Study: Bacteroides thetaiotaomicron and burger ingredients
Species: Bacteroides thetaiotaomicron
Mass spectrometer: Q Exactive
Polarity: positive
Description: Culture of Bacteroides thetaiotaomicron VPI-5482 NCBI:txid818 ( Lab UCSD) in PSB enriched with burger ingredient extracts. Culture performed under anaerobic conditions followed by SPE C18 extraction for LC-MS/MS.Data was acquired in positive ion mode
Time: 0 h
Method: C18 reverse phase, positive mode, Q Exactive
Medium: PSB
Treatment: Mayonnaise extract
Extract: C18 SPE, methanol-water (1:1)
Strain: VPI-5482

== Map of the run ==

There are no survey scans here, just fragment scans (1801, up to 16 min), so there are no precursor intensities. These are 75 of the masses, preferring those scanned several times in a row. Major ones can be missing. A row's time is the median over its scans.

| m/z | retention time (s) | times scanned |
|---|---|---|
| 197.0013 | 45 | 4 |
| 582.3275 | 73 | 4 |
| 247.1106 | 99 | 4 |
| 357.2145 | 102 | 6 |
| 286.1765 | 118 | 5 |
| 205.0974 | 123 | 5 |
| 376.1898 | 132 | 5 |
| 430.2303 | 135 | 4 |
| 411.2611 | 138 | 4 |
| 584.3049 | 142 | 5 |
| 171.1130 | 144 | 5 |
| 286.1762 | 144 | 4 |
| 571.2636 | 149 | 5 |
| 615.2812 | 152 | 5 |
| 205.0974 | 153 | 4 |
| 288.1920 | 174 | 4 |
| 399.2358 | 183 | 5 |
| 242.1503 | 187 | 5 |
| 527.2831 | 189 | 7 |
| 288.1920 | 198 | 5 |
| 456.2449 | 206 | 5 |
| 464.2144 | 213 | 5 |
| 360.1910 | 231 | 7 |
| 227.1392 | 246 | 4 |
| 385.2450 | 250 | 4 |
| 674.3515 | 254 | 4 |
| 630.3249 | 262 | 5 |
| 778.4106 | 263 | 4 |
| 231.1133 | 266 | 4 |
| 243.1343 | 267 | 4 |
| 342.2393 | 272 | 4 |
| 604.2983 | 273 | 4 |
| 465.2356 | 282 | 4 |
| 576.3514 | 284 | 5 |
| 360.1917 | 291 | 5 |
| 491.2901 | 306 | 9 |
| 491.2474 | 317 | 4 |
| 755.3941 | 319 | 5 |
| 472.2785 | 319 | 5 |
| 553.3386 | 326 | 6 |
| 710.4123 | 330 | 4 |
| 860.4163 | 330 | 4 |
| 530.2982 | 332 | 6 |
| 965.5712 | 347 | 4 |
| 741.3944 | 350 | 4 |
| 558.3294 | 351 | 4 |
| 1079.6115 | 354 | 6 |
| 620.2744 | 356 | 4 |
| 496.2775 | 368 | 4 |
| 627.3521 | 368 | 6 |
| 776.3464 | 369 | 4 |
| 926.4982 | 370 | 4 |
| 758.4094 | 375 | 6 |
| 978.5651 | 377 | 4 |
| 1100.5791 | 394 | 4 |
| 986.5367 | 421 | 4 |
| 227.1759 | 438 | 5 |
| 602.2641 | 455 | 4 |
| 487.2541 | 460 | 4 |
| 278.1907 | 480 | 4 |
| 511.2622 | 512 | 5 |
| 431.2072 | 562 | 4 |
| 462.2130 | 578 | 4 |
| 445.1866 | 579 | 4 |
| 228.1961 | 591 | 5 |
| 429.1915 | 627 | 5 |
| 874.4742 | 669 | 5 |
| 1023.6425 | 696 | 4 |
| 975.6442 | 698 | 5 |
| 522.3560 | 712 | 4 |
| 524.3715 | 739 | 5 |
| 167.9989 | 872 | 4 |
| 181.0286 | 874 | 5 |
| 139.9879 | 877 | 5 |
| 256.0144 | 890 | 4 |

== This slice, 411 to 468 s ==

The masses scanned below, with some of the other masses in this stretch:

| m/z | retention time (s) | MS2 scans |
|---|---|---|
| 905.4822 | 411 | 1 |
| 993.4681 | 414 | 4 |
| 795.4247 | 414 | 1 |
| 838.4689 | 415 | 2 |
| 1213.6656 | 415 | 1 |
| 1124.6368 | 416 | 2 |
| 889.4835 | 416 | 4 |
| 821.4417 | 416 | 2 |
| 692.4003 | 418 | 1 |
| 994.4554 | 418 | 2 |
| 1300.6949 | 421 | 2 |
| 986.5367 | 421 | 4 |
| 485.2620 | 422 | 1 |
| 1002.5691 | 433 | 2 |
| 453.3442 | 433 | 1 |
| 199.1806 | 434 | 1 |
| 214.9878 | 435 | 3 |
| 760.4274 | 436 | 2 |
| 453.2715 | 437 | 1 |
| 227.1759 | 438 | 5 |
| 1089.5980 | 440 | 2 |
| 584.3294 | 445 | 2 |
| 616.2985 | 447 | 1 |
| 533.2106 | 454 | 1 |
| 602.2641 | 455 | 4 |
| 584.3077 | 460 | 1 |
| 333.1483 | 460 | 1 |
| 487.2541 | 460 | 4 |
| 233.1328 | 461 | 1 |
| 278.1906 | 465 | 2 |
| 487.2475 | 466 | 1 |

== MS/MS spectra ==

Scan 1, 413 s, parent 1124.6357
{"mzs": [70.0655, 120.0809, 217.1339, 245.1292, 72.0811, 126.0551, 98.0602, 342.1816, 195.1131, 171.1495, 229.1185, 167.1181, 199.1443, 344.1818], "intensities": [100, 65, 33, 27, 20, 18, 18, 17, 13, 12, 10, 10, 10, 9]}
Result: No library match. Formula: undetermined. By mass alone: 171.1495 C9H19N2O+, 167.1181 C9H15N2O+, 126.0551 C6H8NO2+, 120.0809 C8H10N+, 98.0602 C5H8NO+, 72.0811 C4H10N+, 70.0655 C4H8N+. Possible markers: 120.0809 (phenylalanine immonium), 70.0655 (proline immonium).

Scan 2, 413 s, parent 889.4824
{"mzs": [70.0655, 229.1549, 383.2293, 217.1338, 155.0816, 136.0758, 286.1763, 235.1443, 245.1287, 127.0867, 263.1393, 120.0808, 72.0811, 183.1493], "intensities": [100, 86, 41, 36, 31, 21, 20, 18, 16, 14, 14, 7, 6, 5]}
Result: [M+H]+ of C46H64N8O10; a weak lead is CCC(C)C(NC(=O)C1CCCN1C(=O)CNC(=O)C1CCCN1C(=O)C(Cc1ccccc1)NC(=O)C1CCCN1C(=O)C(Cc1ccc(O)cc1)NC(=O)C(N)C(C)C)C(=O)O or something close to it. (p = 0.52). Class: Carboxylic acids and derivatives.
Possible structures for C46H64N8O10 [M+H]+ (probability): 0.23 CCC(C)C(NC(=O)C1CCCN1C(=O)CNC(=O)C1CCCN1C(=O)C(Cc1ccccc1)NC(=O)C1CCCN1C(=O)C(Cc1ccc(O)cc1)NC(=O)C(N)C(C)C)C(=O)O | 0.03 CCC(C)C(NC(=O)C1CCCN1C(=O)CNC(=O)C1CCCN1C(=O)C(Cc1ccccc1)NC(=O)C1CCCN1C(=O)C(NC(=O)C(N)Cc1ccc(O)cc1)C(C)C)C(=O)O (in silico) | 0.74 other
Peak assignments: 70.0655 = C4H8N+ | 72.0811 = C4H10N+ | 120.0808 = C8H10N+ | 127.0867 = C6H11N2O+ | 136.0758 = C8H10NO+ | 155.0816 = C7H11N2O2+ | 183.1493 = C10H19N2O+ | 217.1338 = C13H17N2O+ | 229.1549 = C11H21N2O3+ | 235.1443 = C13H19N2O2+ | 245.1287 = C14H17N2O2+ | 263.1393 = C14H19N2O3+ | 286.1763 = C13H24N3O4+

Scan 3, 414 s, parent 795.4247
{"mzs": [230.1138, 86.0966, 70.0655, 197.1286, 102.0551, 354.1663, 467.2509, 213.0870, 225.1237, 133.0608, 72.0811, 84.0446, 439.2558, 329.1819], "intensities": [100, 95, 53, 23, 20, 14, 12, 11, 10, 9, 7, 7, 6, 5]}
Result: C36H59N8O12+; most likely C36H58N8O12 as [M+H]+. No structure assigned. (p = 0.89).
Peak assignments: 70.0655 = C4H8N+ | 72.0811 = C4H10N+ | 84.0446 = C4H6NO+ | 86.0966 = C5H12N+ | 102.0551 = C4H8NO2+ | 133.0608 = C4H9N2O3+ | 197.1286 = C10H17N2O2+ | 213.0870 = C9H13N2O4+ | 225.1237 = C11H17N2O3+ | 230.1138 = C9H16N3O4+ | 354.1663 = C16H24N3O6+

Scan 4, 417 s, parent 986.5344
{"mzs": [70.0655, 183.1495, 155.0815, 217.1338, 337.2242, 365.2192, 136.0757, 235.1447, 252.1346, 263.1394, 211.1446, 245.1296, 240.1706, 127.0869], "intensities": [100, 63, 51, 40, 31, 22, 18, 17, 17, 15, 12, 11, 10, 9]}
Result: [M+H]+ of C51H71N9O11; a weak lead is CCC(C)C(NC(=O)C1CCCN1C(=O)CNC(=O)C1CCCN1C(=O)C(Cc1ccccc1)NC(=O)C1CCCN1C(=O)C(Cc1ccc(O)cc1)NC(=O)C(N)C(C)C)C(=O)N1CCCC1C(=O)O or something close to it. (p = 0.52).
Possible structures for C51H71N9O11 [M+H]+ (probability): 0.35 CCC(C)C(NC(=O)C1CCCN1C(=O)CNC(=O)C1CCCN1C(=O)C(Cc1ccccc1)NC(=O)C1CCCN1C(=O)C(Cc1ccc(O)cc1)NC(=O)C(N)C(C)C)C(=O)N1CCCC1C(=O)O | 0.65 other
Peak assignments: 70.0655 = C4H8N+ | 127.0869 = C6H11N2O+ | 136.0757 = C8H10NO+ | 155.0815 = C7H11N2O2+ | 183.1495 = C10H19N2O+ | 211.1446 = C11H19N2O2+ | 217.1338 = C13H17N2O+ | 235.1447 = C13H19N2O2+ | 240.1706 = C12H22N3O2+ | 245.1296 = C14H17N2O2+ | 252.1346 = C12H18N3O3+ | 263.1394 = C14H19N2O3+ | 337.2242 = C17H29N4O3+

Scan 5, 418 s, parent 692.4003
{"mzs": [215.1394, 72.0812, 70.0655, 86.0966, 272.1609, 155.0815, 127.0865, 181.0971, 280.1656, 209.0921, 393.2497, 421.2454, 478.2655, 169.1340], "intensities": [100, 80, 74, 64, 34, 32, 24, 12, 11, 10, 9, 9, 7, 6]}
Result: C33H54N7O9+; most likely C33H53N7O9 as [M+H]+. No structure assigned. (p = 0.74). Class: Polypeptides.
Possible structures (probability): 0.11 CC(C)CC(NC(=O)C(NC(=O)C1CCCN1C(=O)C1CCC(=O)N1)C(C)C)C(=O)NCC(=O)N1CCCC1C(=O)NC(C(=O)O)C(C)C as [M+H]+ (in silico) | 0.03 CC(C)CC(NC(=O)C(NC(=O)C1CCCN1C(=O)C(N)CCC(=O)O)C(C)C)C(=O)NCC(=O)N1CCCC1C(=O)NC(C(=O)O)C(C)C as [M+H-H2O]+ | 0.03 CCC(C)C(NC(=O)C(NC(=O)C1CCCN1C(=O)C1CCC(=O)N1)C(C)C)C(=O)NCC(=O)N1CCCC1C(=O)NC(C(=O)O)C(C)C as [M+H]+ (in silico) | 0.83 other
Peak assignments: 70.0655 = C4H8N+ | 72.0812 = C4H10N+ | 86.0966 = C5H12N+ | 127.0865 = C6H11N2O+ | 155.0815 = C7H11N2O2+ | 169.1340 = C9H17N2O+ | 181.0971 = C9H13N2O2+ | 209.0921 = C10H13N2O3+ | 215.1394 = C10H19N2O3+ | 272.1609 = C12H22N3O4+ | 280.1656 = C14H22N3O3+ | 478.2655 = C23H36N5O6+

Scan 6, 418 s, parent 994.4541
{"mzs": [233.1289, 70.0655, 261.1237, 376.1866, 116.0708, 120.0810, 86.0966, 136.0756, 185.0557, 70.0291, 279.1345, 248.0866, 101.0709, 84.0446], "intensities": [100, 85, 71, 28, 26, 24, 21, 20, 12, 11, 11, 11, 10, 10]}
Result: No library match. Formula: undetermined. By mass alone: 136.0756 C8H10NO+, 120.0810 C8H10N+, 116.0708 C5H10NO2+, 101.0709 C4H9N2O+, 86.0966 C5H12N+, 84.0446 C4H6NO+, 70.0655 C4H8N+, 70.0291 C3H4NO+. Possible markers: 136.0756 (tyrosine immonium), 120.0810 (phenylalanine immonium), 86.0966 (leucine or isoleucine immonium).

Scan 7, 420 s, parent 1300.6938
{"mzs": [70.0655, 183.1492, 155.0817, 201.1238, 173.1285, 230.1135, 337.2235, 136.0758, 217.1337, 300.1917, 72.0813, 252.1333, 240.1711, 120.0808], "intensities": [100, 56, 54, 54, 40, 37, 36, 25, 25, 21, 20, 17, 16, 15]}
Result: Tentative composition C64H94N13O16+. (p = 0.59).
Peak assignments: 70.0655 = C4H8N+ | 72.0813 = C4H10N+ | 120.0808 = C8H10N+ | 136.0758 = C8H10NO+ | 155.0817 = C7H11N2O2+ | 173.1285 = C8H17N2O2+ | 183.1492 = C10H19N2O+ | 201.1238 = C9H17N2O3+ | 217.1337 = C13H17N2O+ | 230.1135 = C9H16N3O4+ | 240.1711 = C12H22N3O2+ | 252.1333 = C10H16N6O2+• | 300.1917 = C14H26N3O4+

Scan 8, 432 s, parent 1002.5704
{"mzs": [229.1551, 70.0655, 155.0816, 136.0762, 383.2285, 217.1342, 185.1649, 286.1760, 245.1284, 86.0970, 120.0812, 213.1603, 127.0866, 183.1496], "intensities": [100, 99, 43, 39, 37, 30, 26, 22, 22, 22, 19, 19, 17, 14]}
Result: C52H76N9O11+; most likely C52H75N9O11 as [M+H]+. No structure assigned. (p = 0.77).
Peak assignments: 70.0655 = C4H8N+ | 86.0970 = C5H12N+ | 120.0812 = C8H10N+ | 127.0866 = C6H11N2O+ | 136.0762 = C8H10NO+ | 155.0816 = C7H11N2O2+ | 183.1496 = C10H19N2O+ | 185.1649 = C10H21N2O+ | 213.1603 = C11H21N2O2+ | 217.1342 = C13H17N2O+ | 229.1551 = C11H21N2O3+ | 245.1284 = C14H17N2O2+ | 286.1760 = C13H24N3O4+

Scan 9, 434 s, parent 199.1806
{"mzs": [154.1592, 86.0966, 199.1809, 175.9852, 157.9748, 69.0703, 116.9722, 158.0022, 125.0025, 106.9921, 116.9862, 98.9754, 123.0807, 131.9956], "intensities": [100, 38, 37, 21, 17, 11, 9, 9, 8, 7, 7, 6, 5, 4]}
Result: Tentative composition C11H23N2O+. May be an in-source fragment. (p = 0.76).
Peak assignments: 69.0703 = C5H9+ | 86.0966 = C5H12N+ | 154.1592 = C10H20N+ | 199.1809 = C11H23N2O+ precursor

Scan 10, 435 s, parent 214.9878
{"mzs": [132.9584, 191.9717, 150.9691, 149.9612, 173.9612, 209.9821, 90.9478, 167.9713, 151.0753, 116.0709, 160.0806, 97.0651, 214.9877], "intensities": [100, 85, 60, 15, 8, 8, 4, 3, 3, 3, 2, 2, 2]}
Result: Reads as inorganic or metal-containing ion. (p = 0.80)

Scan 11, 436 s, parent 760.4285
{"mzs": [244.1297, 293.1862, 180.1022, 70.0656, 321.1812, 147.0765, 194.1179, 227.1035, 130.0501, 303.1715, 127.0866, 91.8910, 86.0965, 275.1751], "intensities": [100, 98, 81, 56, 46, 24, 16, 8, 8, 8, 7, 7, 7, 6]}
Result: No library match. Formula: undetermined. By mass alone: 147.0765 C5H11N2O3+, 130.0501 C5H8NO3+, 127.0866 C6H11N2O+, 86.0965 C5H12N+, 70.0656 C4H8N+. Possible markers: 70.0656 (proline immonium).

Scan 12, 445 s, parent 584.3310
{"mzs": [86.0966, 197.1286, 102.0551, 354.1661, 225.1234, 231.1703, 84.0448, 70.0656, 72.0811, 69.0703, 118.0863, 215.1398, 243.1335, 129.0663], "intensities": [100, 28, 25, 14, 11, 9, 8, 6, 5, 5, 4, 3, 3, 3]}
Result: C27H46N5O9+; most likely C27H45N5O9 as [M+H]+. No structure assigned. (p = 0.85).
Possible structures for C27H45N5O9 [M+H]+ (probability): 0.15 CCC(C)C(NC(=O)C1CCC(=O)N1)C(=O)NC(CCC(=O)O)C(=O)NC(C(=O)NC(C(=O)O)C(C)C)C(C)CC (in silico) | 0.85 other
Peak assignments: 69.0703 = C5H9+ | 70.0656 = C4H8N+ | 72.0811 = C4H10N+ | 84.0448 = C4H6NO+ | 86.0966 = C5H12N+ | 102.0551 = C4H8NO2+ | 197.1286 = C10H17N2O2+ | 225.1234 = C11H17N2O3+ | 231.1703 = C11H23N2O3+ | 354.1661 = C16H24N3O6+

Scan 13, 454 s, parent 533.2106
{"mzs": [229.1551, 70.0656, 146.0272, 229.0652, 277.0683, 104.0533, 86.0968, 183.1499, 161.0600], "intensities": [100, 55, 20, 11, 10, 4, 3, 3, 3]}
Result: Tentative composition C22H37N4O7S2+. (p = 0.80).
Peak assignments: 70.0656 = C4H8N+ | 146.0272 = C5H8NO2S+ | 229.1551 = C11H21N2O3+

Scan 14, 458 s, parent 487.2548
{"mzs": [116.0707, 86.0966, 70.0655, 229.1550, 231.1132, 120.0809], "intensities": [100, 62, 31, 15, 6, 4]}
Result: Tentative composition C25H35N4O6+. (p = 0.66).
Possible structures for C25H34N4O6 [M+H]+ (probability): 0.14 CC(C)CC(NC(=O)C(Cc1ccccc1)NC(=O)C1CCC(=O)N1)C(=O)N1CCCC1C(=O)O (in silico) | 0.86 other
Peak assignments: 70.0655 = C4H8N+ | 86.0966 = C5H12N+ | 116.0707 = C5H10NO2+ | 120.0809 = C8H10N+ | 229.1550 = C11H21N2O3+ | 231.1132 = C13H15N2O2+

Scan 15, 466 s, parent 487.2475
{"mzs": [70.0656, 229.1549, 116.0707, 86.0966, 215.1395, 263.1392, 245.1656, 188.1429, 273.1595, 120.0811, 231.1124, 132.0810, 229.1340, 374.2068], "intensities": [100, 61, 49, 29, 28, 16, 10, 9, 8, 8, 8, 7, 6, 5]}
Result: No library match. Tentative formulas, best first: C23H39N2O7S+ 0.59. If C23H39N2O7S+: fragment formulas: 273.1595 C16H21N2O2+, 263.1392 C14H19N2O3+, 245.1656 C15H21N2O+, 231.1124 C13H15N2O2+, 229.1549 C11H21N2O3+, 229.1340 C14H17N2O+, 215.1395 C10H19N2O3+, 188.1429 C13H18N+, 132.0810 C9H10N+, 120.0811 C8H10N+, 116.0707 C5H10NO2+, 86.0966 C5H12N+, 70.0656 C4H8N+.

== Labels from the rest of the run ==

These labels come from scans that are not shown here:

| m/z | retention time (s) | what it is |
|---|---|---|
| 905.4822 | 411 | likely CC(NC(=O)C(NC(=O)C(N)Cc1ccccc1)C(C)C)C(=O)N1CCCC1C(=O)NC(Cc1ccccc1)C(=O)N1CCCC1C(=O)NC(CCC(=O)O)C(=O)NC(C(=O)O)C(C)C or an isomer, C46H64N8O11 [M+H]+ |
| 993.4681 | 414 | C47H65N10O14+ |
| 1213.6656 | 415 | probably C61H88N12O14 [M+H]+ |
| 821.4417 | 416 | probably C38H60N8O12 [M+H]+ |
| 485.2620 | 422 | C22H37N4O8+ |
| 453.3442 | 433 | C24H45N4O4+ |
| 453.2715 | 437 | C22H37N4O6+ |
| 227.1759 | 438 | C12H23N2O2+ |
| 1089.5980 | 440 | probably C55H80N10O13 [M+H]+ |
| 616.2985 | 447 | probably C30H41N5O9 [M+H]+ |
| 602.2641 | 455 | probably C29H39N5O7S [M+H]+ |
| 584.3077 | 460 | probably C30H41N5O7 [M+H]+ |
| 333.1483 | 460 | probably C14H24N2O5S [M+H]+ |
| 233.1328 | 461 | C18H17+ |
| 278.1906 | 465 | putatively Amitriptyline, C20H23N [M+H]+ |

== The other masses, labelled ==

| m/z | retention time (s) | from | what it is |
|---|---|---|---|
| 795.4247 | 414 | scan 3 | probably C36H58N8O12 [M+H]+ |
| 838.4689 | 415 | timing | probably [M+NH4]+ of the molecule that gives 821.4417 (C38H60N8O12) |
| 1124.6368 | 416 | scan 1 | unassigned |
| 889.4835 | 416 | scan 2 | tentatively CCC(C)C(NC(=O)C1CCCN1C(=O)CNC(=O)C1CCCN1C(=O)C(Cc1ccccc1)NC(=O)C1CCCN1C(=O)C(Cc1ccc(O)cc1)NC(=O)C(N)C(C)C)C(=O)O or an isomer, C46H64N8O10 [M+H]+ |
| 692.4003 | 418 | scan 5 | probably C33H53N7O9 [M+H]+ |
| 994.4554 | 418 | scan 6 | unassigned |
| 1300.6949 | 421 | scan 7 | tentatively C64H94N13O16+ |
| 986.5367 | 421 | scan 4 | tentatively CCC(C)C(NC(=O)C1CCCN1C(=O)CNC(=O)C1CCCN1C(=O)C(Cc1ccccc1)NC(=O)C1CCCN1C(=O)C(Cc1ccc(O)cc1)NC(=O)C(N)C(C)C)C(=O)N1CCCC1C(=O)O or an isomer, C51H71N9O11 [M+H]+ |
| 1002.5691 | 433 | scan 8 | probably C52H75N9O11 [M+H]+ |
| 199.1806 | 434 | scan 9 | tentatively C11H23N2O+ |
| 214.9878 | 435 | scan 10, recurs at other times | probably an inorganic or metal-containing ion (perhaps background, or a peak's tail) |
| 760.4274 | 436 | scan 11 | unassigned |
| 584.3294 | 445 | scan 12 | probably C27H45N5O9 [M+H]+ |
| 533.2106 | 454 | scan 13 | tentatively C22H37N4O7S2+ |
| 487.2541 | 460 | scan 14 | tentatively C25H35N4O6+ |
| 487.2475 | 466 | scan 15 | unassigned |

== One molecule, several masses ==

- At 416 s, 2 masses probably come from one molecule, C38H60N8O12: 821.4417 [M+H]+ and 838.4689 [M+NH4]+.